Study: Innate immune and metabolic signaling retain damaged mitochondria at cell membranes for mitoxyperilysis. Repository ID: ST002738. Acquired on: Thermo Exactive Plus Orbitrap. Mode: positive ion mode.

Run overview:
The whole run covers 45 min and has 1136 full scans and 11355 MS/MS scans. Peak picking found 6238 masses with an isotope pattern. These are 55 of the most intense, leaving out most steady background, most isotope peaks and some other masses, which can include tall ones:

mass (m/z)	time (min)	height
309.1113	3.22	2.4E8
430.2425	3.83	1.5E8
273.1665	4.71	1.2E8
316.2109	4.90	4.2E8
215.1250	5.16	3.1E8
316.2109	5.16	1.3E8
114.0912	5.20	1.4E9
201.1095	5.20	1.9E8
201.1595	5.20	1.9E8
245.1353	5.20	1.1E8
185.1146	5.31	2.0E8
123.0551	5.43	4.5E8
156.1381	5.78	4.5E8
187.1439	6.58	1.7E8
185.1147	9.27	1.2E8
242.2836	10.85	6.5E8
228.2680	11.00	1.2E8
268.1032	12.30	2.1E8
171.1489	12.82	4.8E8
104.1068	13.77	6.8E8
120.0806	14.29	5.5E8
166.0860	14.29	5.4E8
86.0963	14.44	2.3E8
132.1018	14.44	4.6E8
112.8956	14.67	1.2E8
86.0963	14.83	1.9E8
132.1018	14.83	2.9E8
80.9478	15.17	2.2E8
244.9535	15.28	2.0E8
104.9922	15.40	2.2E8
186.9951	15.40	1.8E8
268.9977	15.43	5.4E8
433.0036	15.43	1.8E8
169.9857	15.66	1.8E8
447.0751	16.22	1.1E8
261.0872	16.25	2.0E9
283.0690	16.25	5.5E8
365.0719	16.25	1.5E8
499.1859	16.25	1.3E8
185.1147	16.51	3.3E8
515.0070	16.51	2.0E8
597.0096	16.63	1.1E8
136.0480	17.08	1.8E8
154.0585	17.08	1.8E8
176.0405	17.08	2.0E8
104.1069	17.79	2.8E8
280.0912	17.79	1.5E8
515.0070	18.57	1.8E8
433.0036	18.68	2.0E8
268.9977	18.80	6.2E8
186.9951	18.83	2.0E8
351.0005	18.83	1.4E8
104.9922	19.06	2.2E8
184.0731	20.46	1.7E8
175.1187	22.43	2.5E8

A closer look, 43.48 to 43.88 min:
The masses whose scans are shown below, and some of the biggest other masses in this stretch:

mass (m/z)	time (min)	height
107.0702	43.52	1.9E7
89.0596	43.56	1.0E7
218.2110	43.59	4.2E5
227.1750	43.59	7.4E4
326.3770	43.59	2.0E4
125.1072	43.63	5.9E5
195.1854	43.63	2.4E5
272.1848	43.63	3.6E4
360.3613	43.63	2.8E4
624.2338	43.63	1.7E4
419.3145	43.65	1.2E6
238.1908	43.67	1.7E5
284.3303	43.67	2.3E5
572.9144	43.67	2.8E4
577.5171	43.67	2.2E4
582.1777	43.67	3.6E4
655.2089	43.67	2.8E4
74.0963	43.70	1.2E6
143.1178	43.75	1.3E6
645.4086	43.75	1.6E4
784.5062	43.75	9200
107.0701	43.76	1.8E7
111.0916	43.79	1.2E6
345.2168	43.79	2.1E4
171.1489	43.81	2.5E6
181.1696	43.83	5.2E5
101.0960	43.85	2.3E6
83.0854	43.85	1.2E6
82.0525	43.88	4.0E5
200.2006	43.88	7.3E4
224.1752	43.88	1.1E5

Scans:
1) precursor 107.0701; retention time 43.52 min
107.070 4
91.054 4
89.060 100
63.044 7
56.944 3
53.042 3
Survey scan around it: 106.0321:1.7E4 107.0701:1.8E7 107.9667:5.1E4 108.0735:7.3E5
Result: Peaks explained: 89.060 C4H9O2+, 63.044 C2H7O2+. Likely Diethylene glycol, OCCOCCO (C4H10O3, [M+H]+). Class: Organooxygen compounds.
Candidates for C4H10O3 [M+H]+, with the chance of each: Diethylene glycol, OCCOCCO, p=0.71; not listed, p=0.29

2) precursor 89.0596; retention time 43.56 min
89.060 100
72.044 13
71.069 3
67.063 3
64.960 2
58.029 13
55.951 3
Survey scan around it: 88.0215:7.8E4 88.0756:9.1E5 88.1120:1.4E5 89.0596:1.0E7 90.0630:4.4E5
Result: Tentative composition C4H9O2+. This ion alone may not settle the call.

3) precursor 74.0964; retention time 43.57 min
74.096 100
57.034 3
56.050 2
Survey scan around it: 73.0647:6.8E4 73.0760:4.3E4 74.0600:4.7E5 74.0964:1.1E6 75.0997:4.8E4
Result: The ion is C4H12N+.

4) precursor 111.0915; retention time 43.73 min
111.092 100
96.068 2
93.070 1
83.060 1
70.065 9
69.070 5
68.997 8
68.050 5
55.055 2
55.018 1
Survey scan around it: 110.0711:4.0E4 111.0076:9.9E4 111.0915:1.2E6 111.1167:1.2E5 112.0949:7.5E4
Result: Assigned ions: 83.060 C4H7N2+, 70.065 C4H8N+, 69.070 C5H9+, 68.050 C4H6N+, 55.055 C4H7+. The ion is C6H11N2+.

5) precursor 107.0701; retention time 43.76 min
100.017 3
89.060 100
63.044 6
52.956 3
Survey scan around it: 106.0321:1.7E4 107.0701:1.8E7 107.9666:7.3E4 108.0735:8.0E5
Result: Assigned ions: 89.060 C4H9O2+, 63.044 C2H7O2+. The ion is C4H11O3+.
Candidates for C4H10O3 [M+H]+, with the chance of each: Diethylene glycol, OCCOCCO, p=0.11; 1,2,4-Butanetriol, OCCC(O)CO, p=0.08; 3-methoxypropane-1,2-diol, COCC(O)CO, p=0.03; not listed, p=0.78

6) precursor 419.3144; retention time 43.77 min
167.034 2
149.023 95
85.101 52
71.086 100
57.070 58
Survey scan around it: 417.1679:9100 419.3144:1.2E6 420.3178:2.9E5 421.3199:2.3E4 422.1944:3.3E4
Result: Peaks explained: 149.023 C8H5O3+, 71.086 C5H11+, 57.070 C4H9+. C26H43O4+ fits the precursor's mass; [M+H]+ of C26H42O4. Structure not assigned.

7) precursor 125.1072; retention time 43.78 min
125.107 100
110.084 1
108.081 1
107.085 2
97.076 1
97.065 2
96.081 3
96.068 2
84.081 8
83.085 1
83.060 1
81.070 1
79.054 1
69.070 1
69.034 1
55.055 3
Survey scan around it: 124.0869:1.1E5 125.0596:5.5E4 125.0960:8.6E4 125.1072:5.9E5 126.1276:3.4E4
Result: Fragments: 108.081 C7H10N+, 96.081 C6H10N+, 84.081 C5H10N+, 81.070 C6H9+, 79.054 C6H7+, 55.055 C4H7+. The ion is C7H13N2+.

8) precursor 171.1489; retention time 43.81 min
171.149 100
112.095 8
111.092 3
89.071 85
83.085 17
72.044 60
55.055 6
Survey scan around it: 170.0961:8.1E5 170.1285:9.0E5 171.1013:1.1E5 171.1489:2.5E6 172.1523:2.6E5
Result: Assigned ions: 89.071 C3H9N2O+, 83.085 C6H11+, 72.044 C3H6NO+. Ion C9H19N2O+, likely [M+H]+ of C9H18N2O; structure open.
Candidates for C9H18N2O [M+H]+, with the chance of each: 3-Cyclohexyl-1,1-dimethylurea, CN(C)C(=O)NC1CCCCC1, p=0.28; not listed, p=0.72

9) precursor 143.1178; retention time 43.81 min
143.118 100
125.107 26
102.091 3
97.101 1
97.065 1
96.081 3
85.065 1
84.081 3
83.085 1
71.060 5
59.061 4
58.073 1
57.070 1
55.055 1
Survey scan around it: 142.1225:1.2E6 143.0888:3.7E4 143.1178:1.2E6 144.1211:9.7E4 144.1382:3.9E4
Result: Peaks explained: 125.107 C7H13N2+, 71.060 C3H7N2+, 59.061 C2H7N2+. The ion is C7H15N2O+.

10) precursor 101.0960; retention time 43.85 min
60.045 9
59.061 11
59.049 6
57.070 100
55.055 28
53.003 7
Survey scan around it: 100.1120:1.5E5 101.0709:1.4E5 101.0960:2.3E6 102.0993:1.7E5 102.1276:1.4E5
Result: Fragment formulas: 59.049 C3H7O+, 57.070 C4H9+, 55.055 C4H7+. Ion C6H13O+, likely [M+H]+ of C6H12O; structure open. Class: Organooxygen compounds.
Candidates, with the chance of each: n-Butyl vinyl ether, C=COCCCC as [M+H]+, p=0.16; 2-Butoxyethanol, CCCCOCCO as [M+H-H2O]+, p=0.04; 1-ethenoxy-2-methylpropane, C=COCC(C)C as [M+H]+, p=0.04; 3-methylpentanal, CCC(C)CC=O as [M+H]+, p=0.03; 3,3-Dimethylbutyraldehyde, CC(C)(C)CC=O as [M+H]+, p=0.03; not listed, p=0.70

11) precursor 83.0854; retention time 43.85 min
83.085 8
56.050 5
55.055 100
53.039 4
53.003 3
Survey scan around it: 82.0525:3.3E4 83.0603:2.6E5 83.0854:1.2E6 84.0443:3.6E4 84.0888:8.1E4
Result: The ion is C6H11+.

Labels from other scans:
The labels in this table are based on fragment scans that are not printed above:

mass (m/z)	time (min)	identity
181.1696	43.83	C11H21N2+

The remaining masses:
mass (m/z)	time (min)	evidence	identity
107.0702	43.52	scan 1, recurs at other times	likely Diethylene glycol, C4H10O3 [M+H]+, usually a lab contaminant (perhaps background, or a peak's tail)
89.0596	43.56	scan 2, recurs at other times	tentatively C4H9O2+ (perhaps background, or a peak's tail)
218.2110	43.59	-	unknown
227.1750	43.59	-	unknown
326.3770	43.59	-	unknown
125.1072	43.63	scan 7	C7H13N2+
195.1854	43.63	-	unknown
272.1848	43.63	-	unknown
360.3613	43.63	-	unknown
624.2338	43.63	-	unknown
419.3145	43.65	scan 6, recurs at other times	probably C26H42O4 [M+H]+ (perhaps background, or a peak's tail)
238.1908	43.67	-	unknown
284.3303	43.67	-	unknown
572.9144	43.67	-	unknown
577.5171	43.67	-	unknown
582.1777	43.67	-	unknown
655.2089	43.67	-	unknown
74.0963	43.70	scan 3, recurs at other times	probably C4H12N+ (perhaps background, or a peak's tail)
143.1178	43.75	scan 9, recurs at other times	C7H15N2O+ (perhaps background, or a peak's tail)
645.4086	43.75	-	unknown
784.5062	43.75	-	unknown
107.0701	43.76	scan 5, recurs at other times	C4H11O3+ (perhaps background, or a peak's tail)
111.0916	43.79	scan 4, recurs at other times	C6H11N2+ (perhaps background, or a peak's tail)
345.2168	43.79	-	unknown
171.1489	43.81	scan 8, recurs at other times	probably C9H18N2O [M+H]+ (perhaps background, or a peak's tail)
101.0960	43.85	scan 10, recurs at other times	probably C6H12O [M+H]+ (perhaps background, or a peak's tail)
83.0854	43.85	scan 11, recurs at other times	C6H11+ (perhaps background, or a peak's tail)
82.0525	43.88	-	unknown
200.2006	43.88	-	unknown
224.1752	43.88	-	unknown